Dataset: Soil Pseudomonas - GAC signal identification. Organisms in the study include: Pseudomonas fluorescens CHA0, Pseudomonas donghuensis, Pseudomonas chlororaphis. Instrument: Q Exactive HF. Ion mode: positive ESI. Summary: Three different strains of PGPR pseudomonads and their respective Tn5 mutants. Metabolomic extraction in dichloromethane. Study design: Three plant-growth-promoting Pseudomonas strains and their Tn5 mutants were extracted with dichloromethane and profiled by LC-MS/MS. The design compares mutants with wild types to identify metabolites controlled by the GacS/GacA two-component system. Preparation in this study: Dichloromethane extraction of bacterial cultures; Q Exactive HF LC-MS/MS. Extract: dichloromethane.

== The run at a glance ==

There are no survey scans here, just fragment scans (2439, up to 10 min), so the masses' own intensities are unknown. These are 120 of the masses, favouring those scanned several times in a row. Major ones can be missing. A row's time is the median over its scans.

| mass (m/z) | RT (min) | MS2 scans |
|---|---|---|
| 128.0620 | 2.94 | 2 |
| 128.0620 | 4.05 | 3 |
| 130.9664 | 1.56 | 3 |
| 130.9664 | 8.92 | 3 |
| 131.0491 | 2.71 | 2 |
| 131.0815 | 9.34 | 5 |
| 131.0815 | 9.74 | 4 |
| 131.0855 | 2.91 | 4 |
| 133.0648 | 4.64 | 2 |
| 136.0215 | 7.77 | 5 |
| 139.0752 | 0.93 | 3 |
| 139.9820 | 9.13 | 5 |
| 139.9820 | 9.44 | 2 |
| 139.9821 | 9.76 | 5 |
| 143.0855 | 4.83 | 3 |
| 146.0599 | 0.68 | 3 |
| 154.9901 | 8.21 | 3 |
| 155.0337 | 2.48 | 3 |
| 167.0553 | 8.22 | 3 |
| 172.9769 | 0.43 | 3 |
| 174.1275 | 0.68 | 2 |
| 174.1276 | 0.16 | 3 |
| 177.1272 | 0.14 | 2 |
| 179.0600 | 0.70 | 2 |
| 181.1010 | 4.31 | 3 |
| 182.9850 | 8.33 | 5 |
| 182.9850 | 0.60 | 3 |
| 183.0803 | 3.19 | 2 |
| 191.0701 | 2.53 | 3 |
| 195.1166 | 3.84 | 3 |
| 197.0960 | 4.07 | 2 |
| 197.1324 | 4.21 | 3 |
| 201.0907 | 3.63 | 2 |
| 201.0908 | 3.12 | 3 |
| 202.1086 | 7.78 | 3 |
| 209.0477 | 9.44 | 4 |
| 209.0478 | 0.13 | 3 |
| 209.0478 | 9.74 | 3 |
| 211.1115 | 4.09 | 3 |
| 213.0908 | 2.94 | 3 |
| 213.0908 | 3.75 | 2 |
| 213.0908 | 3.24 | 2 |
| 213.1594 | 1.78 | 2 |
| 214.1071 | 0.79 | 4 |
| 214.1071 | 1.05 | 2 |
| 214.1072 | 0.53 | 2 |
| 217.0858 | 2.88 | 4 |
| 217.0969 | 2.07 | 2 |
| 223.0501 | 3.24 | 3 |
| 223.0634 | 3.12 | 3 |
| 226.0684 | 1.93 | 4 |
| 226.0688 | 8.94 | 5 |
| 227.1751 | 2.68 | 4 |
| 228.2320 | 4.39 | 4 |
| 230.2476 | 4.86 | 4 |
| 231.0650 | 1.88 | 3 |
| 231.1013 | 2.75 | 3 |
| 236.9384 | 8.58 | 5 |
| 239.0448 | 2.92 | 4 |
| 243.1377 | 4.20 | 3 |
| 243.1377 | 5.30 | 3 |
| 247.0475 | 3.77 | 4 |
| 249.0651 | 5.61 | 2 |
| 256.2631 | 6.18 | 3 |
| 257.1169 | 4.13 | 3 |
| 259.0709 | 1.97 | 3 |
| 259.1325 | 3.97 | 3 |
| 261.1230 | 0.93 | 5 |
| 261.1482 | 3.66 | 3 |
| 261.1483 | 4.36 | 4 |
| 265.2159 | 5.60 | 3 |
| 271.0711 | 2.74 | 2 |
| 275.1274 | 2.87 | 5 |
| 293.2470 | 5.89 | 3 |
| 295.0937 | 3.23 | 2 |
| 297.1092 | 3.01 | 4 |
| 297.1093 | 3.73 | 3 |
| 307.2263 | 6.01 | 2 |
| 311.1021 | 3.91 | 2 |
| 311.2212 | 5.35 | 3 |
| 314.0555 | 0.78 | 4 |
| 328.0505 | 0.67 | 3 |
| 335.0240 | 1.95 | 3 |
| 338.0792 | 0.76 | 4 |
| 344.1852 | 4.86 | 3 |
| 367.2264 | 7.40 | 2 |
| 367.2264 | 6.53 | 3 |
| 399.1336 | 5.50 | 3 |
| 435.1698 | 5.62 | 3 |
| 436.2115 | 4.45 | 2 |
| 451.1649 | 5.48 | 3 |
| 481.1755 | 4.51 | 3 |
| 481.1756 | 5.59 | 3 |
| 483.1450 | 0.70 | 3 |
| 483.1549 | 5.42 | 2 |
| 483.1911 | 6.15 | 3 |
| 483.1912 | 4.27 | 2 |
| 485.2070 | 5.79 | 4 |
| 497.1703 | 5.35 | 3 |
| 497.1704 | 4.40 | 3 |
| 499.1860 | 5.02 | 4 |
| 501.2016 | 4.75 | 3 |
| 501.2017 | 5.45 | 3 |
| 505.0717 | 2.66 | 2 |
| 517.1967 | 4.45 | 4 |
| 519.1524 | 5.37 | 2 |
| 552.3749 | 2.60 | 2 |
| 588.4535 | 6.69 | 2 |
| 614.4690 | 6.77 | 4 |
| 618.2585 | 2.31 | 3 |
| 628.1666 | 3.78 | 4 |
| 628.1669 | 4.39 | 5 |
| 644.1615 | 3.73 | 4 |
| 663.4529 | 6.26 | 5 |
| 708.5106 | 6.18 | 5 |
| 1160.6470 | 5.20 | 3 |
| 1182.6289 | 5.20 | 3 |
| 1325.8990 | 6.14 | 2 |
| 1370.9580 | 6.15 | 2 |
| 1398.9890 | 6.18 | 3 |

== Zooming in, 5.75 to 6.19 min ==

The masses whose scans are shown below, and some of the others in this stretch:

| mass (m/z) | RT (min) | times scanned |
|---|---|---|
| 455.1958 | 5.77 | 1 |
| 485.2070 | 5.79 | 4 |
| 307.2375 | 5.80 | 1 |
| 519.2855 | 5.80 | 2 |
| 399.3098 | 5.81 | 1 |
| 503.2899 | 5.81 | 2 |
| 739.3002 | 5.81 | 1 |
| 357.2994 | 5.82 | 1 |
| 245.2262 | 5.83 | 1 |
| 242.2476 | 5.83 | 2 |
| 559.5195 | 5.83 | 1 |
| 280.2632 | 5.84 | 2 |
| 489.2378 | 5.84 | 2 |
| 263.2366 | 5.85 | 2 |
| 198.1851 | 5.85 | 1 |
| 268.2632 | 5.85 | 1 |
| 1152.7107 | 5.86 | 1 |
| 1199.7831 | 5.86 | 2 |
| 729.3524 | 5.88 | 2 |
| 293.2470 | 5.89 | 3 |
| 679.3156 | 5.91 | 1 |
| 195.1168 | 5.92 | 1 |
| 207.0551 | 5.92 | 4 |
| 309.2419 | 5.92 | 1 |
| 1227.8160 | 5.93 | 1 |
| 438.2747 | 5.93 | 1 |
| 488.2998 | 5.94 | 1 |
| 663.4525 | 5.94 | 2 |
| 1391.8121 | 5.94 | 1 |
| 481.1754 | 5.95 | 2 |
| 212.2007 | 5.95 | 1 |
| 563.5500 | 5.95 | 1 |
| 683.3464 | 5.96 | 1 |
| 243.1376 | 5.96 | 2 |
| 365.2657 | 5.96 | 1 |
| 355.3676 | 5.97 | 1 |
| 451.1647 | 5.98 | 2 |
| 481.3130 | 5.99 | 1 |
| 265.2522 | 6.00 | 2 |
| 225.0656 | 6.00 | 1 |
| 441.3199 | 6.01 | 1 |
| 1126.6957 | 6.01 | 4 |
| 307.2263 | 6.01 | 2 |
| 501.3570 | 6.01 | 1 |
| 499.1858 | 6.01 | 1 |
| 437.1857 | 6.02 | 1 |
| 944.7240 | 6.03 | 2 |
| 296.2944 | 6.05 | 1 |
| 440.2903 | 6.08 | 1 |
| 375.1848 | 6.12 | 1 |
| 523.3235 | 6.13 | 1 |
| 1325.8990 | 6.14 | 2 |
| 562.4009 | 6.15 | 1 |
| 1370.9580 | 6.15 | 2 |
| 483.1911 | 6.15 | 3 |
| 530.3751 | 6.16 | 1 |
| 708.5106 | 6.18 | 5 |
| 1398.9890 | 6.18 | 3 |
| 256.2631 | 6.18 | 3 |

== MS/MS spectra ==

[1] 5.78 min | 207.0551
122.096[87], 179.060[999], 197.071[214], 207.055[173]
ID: [M+H-H2O]+ of C13H8N2O2, probably phenazine-1-carboxylic acid, O=C(O)c1cccc2nc3ccccc3nc12. This scan alone may not settle the call.
Peak formulas, by exact mass: m/z 207.055 precursor | m/z 179.060 C12H7N2+
Possible structures for C13H8N2O2 [M+H-H2O]+ (probability): 79% phenazine-1-carboxylic acid, O=C(O)c1cccc2nc3ccccc3nc12 | 21% other

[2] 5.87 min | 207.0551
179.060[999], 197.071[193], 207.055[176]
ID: [M+H-H2O]+ of C13H8N2O2, probably phenazine-1-carboxylic acid, O=C(O)c1cccc2nc3ccccc3nc12. This scan alone may not settle the call.
Peak formulas, by exact mass: m/z 207.055 precursor | m/z 179.060 C12H7N2+
Possible structures for C13H8N2O2 [M+H-H2O]+ (probability): 79% phenazine-1-carboxylic acid, O=C(O)c1cccc2nc3ccccc3nc12 | 21% other

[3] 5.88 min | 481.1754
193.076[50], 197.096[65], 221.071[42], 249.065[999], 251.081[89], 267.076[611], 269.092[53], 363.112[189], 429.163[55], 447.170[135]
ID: Ion C29H25N2O5+, likely [M+H]+ of C29H24N2O5; structure open.
Peak formulas, by exact mass: m/z 269.092 C15H13N2O3+ | m/z 267.076 C15H11N2O3+ | m/z 251.081 C15H11N2O2+ | m/z 249.065 C15H9N2O2+ | m/z 221.071 C14H9N2O+ | m/z 197.096 C14H13O+ | m/z 193.076 C13H9N2+

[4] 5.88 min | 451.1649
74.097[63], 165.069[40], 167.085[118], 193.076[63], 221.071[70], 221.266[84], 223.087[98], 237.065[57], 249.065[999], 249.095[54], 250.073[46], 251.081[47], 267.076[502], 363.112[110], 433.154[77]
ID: Ion C28H23N2O4+, likely [M+H]+ of C28H22N2O4; structure open.
Peak formulas, by exact mass: m/z 267.076 C15H11N2O3+ | m/z 251.081 C15H11N2O2+ | m/z 249.065 C15H9N2O2+ | m/z 237.065 C14H9N2O2+ | m/z 223.087 C14H11N2O+ | m/z 221.071 C14H9N2O+ | m/z 193.076 C13H9N2+ | m/z 167.085 C13H11+ | m/z 165.069 C13H9+

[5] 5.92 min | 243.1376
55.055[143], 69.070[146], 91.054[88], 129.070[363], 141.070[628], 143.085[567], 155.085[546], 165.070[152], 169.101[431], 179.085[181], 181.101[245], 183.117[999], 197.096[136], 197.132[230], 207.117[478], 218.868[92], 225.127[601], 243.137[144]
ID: Ion formula C16H19O2+; adduct and structure open.
Peak formulas, by exact mass: m/z 243.137 precursor | m/z 225.127 C16H17O+ | m/z 207.117 C16H15+ | m/z 197.132 C15H17+ | m/z 197.096 C14H13O+ | m/z 183.117 C14H15+ | m/z 181.101 C14H13+ | m/z 179.085 C14H11+ | m/z 169.101 C13H13+ | m/z 165.070 C13H9+ | m/z 155.085 C12H11+ | m/z 143.085 C11H11+ | m/z 141.070 C11H9+ | m/z 129.070 C10H9+ | m/z 91.054 C7H7+ | m/z 69.070 C5H9+ | m/z 55.055 C4H7+
Possible structures (probability): 21% 6-[2-[(E)-3-hydroxybut-1-enyl]phenyl]hex-5-enoic acid, CC(O)C=Cc1ccccc1C=CCCCC(=O)O as [M+H-H2O]+ | 4% O=C1CCC2(O1)C1CCC2Cc2ccccc2C1 as [M+H]+ | 3% O=C(O)CCC1(O)C2CCC1Cc1ccccc1C2 as [M+H-H2O]+ | 72% other

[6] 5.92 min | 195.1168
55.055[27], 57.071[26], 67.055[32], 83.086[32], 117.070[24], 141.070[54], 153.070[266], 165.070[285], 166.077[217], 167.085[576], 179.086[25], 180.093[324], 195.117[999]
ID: Ion formula C15H15+; adduct and structure open.
Peak formulas, by exact mass: m/z 195.117 precursor | m/z 180.093 C14H12+• | m/z 179.086 C14H11+ | m/z 167.085 C13H11+ | m/z 166.077 C13H10+• | m/z 165.070 C13H9+ | m/z 153.070 C12H9+ | m/z 141.070 C11H9+ | m/z 117.070 C9H9+ | m/z 67.055 C5H7+ | m/z 57.071 C4H9+ | m/z 55.055 C4H7+

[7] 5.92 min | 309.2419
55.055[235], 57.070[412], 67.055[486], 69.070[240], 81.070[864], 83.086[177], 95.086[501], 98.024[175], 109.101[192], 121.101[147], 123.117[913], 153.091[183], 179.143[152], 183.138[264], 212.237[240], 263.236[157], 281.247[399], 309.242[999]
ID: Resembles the [M+H-2H2O]+ spectrum of 8-hydroxy-8-(3-octyloxiran-2-yl)octanoic acid (CCCCCCCCC1OC1C(O)CCCCCCC(=O)O, m/z 279.2319); the precursor differs by +CH2O. (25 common, 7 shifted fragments) That gives C19H33O3+. Treat the relationship as a lead only.
Peak formulas, by exact mass: m/z 309.242 precursor | m/z 263.236 C18H31O+ | m/z 179.143 C12H19O+ | m/z 153.091 C9H13O2+ | m/z 123.117 C9H15+ | m/z 121.101 C9H13+ | m/z 109.101 C8H13+ | m/z 95.086 C7H11+ | m/z 83.086 C6H11+ | m/z 81.070 C6H9+ | m/z 69.070 C5H9+ | m/z 67.055 C5H7+ | m/z 57.070 C4H9+ | m/z 55.055 C4H7+

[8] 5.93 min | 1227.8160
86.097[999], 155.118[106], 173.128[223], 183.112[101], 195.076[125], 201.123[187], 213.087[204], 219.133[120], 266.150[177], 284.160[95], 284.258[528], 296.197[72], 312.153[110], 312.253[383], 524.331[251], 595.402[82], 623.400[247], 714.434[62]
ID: Small ions: 173.128 C8H17N2O2+, 155.118 C8H15N2O+, 86.097 C5H12N+. Possible markers: 86.097 (leucine or isoleucine immonium). No confident formula. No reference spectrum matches.

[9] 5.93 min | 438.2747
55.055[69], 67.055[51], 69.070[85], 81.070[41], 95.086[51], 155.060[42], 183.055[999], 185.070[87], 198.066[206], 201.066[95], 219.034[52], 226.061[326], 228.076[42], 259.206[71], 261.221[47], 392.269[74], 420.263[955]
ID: Best ion formula, uncertain: C26H36N3O3+.
Peak formulas, by exact mass: m/z 261.221 C18H29O+ | m/z 259.206 C18H27O+ | m/z 226.061 C12H8N3O2+ | m/z 201.066 C11H9N2O2+ | m/z 198.066 C11H8N3O+ | m/z 185.070 C11H9N2O+ | m/z 183.055 C11H7N2O+ | m/z 155.060 C10H7N2+ | m/z 95.086 C7H11+ | m/z 81.070 C6H9+ | m/z 69.070 C5H9+ | m/z 67.055 C5H7+ | m/z 55.055 C4H7+

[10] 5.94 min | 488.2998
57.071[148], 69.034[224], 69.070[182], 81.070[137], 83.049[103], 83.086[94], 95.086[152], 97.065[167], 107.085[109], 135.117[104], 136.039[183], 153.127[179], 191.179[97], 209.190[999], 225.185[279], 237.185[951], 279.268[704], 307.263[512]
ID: Best ion formula, uncertain: C28H42NO6+.
Peak formulas, by exact mass: m/z 307.263 C20H35O2+ | m/z 279.268 C19H35O+ | m/z 237.185 C15H25O2+ | m/z 225.185 C14H25O2+ | m/z 209.190 C14H25O+ | m/z 153.127 C10H17O+ | m/z 136.039 C7H6NO2+ | m/z 135.117 C10H15+ | m/z 107.085 C8H11+ | m/z 97.065 C6H9O+ | m/z 95.086 C7H11+ | m/z 83.086 C6H11+ | m/z 83.049 C5H7O+ | m/z 81.070 C6H9+ | m/z 69.070 C5H9+ | m/z 69.034 C4H5O+ | m/z 57.071 C4H9+

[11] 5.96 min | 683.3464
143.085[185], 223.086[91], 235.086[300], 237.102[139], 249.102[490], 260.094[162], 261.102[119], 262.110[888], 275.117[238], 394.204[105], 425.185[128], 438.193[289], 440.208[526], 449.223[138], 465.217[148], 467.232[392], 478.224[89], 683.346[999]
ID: Small ions: 143.085 C11H11+. Formula candidates: C40H53NaO6P+, score 0.12. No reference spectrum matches.

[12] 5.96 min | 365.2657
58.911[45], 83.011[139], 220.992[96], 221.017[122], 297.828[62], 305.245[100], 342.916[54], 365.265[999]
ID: Ion formula C20H38NaO4+; adduct and structure open. This scan alone may not settle the call.

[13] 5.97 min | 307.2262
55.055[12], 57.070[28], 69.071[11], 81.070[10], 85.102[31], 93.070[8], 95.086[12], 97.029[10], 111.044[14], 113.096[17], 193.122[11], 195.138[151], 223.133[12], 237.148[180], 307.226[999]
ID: Ion C19H31O3+, likely [M+H]+ of C19H30O3; structure open.
Peak formulas, by exact mass: m/z 307.226 precursor | m/z 237.148 C14H21O3+ | m/z 223.133 C13H19O3+ | m/z 195.138 C12H19O2+ | m/z 193.122 C12H17O2+ | m/z 113.096 C7H13O+ | m/z 111.044 C6H7O2+ | m/z 97.029 C5H5O2+ | m/z 95.086 C7H11+ | m/z 93.070 C7H9+ | m/z 85.102 C6H13+ | m/z 81.070 C6H9+ | m/z 69.071 C5H9+ | m/z 57.070 C4H9+ | m/z 55.055 C4H7+

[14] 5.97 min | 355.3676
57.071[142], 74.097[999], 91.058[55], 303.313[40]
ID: Best ion formula, uncertain: C22H47N2O+. Another ion of the same compound would help confirm this.
Peak formulas, by exact mass: m/z 74.097 C4H12N+ | m/z 57.071 C4H9+

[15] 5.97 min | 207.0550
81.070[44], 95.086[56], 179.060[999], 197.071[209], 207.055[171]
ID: [M+H-H2O]+ of C13H8N2O2, probably phenazine-1-carboxylic acid, O=C(O)c1cccc2nc3ccccc3nc12. This scan alone may not settle the call.
Peak formulas, by exact mass: m/z 207.055 precursor | m/z 179.060 C12H7N2+
Possible structures for C13H8N2O2 [M+H-H2O]+ (probability): 81% phenazine-1-carboxylic acid, O=C(O)c1cccc2nc3ccccc3nc12 | 7% phenazin-1-yl formate, O=COc1cccc2nc3ccccc3nc12 | 12% other

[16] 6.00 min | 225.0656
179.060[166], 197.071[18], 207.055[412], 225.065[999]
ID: [M+H]+ of C13H8N2O2, probably phenazine-1-carboxylic acid, O=C(O)c1cccc2nc3ccccc3nc12. Likely class: Diazanaphthalenes.
Peak formulas, by exact mass: m/z 225.065 precursor | m/z 207.055 C13H7N2O+ | m/z 197.071 C12H9N2O+ | m/z 179.060 C12H7N2+
Possible structures for C13H8N2O2 [M+H]+ (probability): 90% phenazine-1-carboxylic acid, O=C(O)c1cccc2nc3ccccc3nc12 | 10% other

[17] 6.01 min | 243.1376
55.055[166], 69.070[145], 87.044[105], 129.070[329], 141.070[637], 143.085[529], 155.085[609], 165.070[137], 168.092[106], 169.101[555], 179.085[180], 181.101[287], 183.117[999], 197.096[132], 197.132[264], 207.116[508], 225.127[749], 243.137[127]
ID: Ion formula C16H19O2+; adduct and structure open.
Peak formulas, by exact mass: m/z 243.137 precursor | m/z 225.127 C16H17O+ | m/z 207.116 C16H15+ | m/z 197.132 C15H17+ | m/z 197.096 C14H13O+ | m/z 183.117 C14H15+ | m/z 181.101 C14H13+ | m/z 179.085 C14H11+ | m/z 169.101 C13H13+ | m/z 165.070 C13H9+ | m/z 155.085 C12H11+ | m/z 143.085 C11H11+ | m/z 141.070 C11H9+ | m/z 129.070 C10H9+ | m/z 87.044 C4H7O2+ | m/z 69.070 C5H9+ | m/z 55.055 C4H7+

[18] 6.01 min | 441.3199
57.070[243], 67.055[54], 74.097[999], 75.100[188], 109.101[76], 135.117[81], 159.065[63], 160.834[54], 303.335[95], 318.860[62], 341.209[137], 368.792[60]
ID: Ion formula C25H45O6+; adduct and structure open. This scan alone may not settle the call. Much of the strong signal is not assigned to this ion.

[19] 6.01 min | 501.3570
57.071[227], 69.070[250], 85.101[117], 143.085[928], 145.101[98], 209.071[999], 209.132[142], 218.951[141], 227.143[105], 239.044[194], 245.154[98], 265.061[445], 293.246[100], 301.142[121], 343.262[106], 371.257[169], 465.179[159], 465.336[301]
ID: Best ion formula, uncertain: C31H49O5+.

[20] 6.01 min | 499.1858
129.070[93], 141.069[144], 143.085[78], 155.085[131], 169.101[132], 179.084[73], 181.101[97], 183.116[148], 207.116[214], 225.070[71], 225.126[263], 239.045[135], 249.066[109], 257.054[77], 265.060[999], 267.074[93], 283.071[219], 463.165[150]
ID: Best ion formula, uncertain: C29H27N2O6+.
Peak formulas, by exact mass: m/z 463.165 C29H23N2O4+ | m/z 283.071 C15H11N2O4+ | m/z 265.060 C15H9N2O3+ | m/z 249.066 C15H9N2O2+ | m/z 239.045 C13H7N2O3+ | m/z 207.116 C16H15+ | m/z 183.116 C14H15+ | m/z 181.101 C14H13+ | m/z 169.101 C13H13+ | m/z 155.085 C12H11+ | m/z 143.085 C11H11+ | m/z 141.069 C11H9+ | m/z 129.070 C10H9+

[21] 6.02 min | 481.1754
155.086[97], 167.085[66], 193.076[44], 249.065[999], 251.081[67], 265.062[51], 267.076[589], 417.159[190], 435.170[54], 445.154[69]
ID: Ion C29H25N2O5+, likely [M+H]+ of C29H24N2O5; structure open.
Peak formulas, by exact mass: m/z 445.154 C29H21N2O3+ | m/z 435.170 C28H23N2O3+ | m/z 417.159 C25H23NO5+• | m/z 267.076 C15H11N2O3+ | m/z 265.062 C15H9N2O3+ | m/z 251.081 C15H11N2O2+ | m/z 249.065 C15H9N2O2+ | m/z 193.076 C13H9N2+ | m/z 167.085 C13H11+ | m/z 155.086 C12H11+

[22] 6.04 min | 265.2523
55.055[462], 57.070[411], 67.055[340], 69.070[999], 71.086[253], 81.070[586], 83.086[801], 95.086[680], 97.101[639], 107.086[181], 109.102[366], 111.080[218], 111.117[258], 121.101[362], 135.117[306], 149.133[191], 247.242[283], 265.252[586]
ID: Ion C18H33O+, likely [M+H-H2O]+ of C18H34O2; structure open.
Peak formulas, by exact mass: m/z 265.252 precursor | m/z 247.242 C18H31+ | m/z 149.133 C11H17+ | m/z 135.117 C10H15+ | m/z 121.101 C9H13+ | m/z 111.117 C8H15+ | m/z 111.080 C7H11O+ | m/z 109.102 C8H13+ | m/z 107.086 C8H11+ | m/z 97.101 C7H13+ | m/z 95.086 C7H11+ | m/z 83.086 C6H11+ | m/z 81.070 C6H9+ | m/z 71.086 C5H11+ | m/z 69.070 C5H9+ | m/z 67.055 C5H7+ | m/z 57.070 C4H9+ | m/z 55.055 C4H7+

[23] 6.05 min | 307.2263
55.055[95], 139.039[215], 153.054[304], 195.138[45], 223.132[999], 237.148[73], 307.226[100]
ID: Ion formula C19H31O3+; adduct and structure open.
Peak formulas, by exact mass: m/z 307.226 precursor | m/z 237.148 C14H21O3+ | m/z 223.132 C13H19O3+ | m/z 195.138 C12H19O2+ | m/z 153.054 C8H9O3+ | m/z 139.039 C7H7O3+ | m/z 55.055 C4H7+

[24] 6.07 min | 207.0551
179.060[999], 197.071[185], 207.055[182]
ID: Best structure, with high confidence: phenazine-1-carboxylic acid, O=C(O)c1cccc2nc3ccccc3nc12 (C13H8N2O2, [M+H-H2O]+).
Peak formulas, by exact mass: m/z 207.055 precursor | m/z 179.060 C12H7N2+
Possible structures for C13H8N2O2 [M+H-H2O]+ (probability): 96% phenazine-1-carboxylic acid, O=C(O)c1cccc2nc3ccccc3nc12 | 4% other

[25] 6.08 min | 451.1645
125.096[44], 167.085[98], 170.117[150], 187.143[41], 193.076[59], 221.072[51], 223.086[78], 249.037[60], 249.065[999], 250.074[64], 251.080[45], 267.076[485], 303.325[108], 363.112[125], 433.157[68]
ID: Ion C28H23N2O4+, likely [M+H]+ of C28H22N2O4; structure open.
Peak formulas, by exact mass: m/z 267.076 C15H11N2O3+ | m/z 249.065 C15H9N2O2+ | m/z 221.072 C14H9N2O+ | m/z 193.076 C13H9N2+ | m/z 167.085 C13H11+ | m/z 125.096 C8H13O+

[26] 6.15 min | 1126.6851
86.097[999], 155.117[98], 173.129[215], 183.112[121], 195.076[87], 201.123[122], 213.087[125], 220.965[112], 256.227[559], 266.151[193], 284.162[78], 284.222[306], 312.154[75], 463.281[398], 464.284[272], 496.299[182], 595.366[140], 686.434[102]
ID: Small ions: 173.129 C8H17N2O2+, 86.097 C5H12N+. Possible markers: 86.097 (leucine or isoleucine immonium). No confident formula. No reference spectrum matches.

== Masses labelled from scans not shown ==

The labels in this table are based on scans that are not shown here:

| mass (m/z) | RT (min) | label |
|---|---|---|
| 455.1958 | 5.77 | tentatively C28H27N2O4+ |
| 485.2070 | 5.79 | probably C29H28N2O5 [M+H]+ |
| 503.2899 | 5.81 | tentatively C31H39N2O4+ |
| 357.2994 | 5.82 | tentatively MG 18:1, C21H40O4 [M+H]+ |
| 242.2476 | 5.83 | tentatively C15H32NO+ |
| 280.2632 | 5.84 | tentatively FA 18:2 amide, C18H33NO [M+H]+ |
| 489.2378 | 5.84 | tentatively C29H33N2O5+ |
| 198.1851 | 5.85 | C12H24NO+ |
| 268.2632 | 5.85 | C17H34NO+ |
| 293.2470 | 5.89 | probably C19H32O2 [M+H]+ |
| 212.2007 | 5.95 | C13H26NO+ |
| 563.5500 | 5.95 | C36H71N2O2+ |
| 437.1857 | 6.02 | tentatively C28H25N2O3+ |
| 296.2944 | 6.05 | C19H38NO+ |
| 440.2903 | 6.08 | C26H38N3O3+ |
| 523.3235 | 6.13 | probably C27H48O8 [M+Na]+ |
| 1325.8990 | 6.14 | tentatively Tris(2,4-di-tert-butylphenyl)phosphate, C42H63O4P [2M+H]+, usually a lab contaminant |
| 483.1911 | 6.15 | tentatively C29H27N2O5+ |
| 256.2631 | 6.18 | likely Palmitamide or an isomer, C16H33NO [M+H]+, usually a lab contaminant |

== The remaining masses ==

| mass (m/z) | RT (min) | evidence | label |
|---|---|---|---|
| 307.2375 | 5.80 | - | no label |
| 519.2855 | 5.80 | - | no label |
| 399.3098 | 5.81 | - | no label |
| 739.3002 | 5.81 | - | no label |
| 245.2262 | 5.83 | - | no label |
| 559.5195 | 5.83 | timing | probably [2M+H]+ of the molecule that gives 280.2632 (tentatively FA 18:2 amide) |
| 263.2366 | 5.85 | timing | probably [M+H-NH3]+ of the molecule that gives 280.2632 (tentatively FA 18:2 amide) |
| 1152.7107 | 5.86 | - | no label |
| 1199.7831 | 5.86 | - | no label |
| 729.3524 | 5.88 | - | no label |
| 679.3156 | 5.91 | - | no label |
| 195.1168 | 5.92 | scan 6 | C15H15+ |
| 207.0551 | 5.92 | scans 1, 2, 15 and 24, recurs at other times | likely phenazine-1-carboxylic acid, C13H8N2O2 [M+H-H2O]+ (perhaps background, or a peak's tail) |
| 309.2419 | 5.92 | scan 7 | C19H33O3+ |
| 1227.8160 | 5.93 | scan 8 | no label |
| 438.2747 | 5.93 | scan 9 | tentatively C26H36N3O3+ |
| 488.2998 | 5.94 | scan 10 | tentatively C28H42NO6+ |
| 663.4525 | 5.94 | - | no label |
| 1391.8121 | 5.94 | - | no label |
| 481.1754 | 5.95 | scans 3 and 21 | probably C29H24N2O5 [M+H]+ |
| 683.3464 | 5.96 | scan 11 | no label |
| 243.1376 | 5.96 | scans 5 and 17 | C16H19O2+ |
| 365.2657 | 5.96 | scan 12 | probably C20H38NaO4+ |
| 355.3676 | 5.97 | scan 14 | tentatively C22H47N2O+ |
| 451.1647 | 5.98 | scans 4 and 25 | probably C28H22N2O4 [M+H]+ |
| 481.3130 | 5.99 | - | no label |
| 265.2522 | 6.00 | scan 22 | probably C18H34O2 [M+H-H2O]+ |
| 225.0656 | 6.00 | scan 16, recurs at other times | likely phenazine-1-carboxylic acid, C13H8N2O2 [M+H]+ (perhaps background, or a peak's tail) |
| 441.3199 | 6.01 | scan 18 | probably C25H45O6+ (the spectrum may be mixed) |
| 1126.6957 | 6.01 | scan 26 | no label |
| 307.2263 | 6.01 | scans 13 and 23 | probably C19H30O3 [M+H]+ |
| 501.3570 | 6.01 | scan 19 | tentatively C31H49O5+ |
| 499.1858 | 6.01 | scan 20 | tentatively C29H27N2O6+ |
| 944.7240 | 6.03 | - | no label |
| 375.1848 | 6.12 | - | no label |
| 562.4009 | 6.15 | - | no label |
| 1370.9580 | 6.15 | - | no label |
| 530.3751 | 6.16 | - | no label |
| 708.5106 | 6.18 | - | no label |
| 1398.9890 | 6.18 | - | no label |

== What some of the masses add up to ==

- At 5.84 min, 3 masses probably come from one molecule, tentatively FA 18:2 amide (C18H33NO): 280.2632 [M+H]+, 559.5195 [2M+H]+ and 263.2366 [M+H-NH3]+.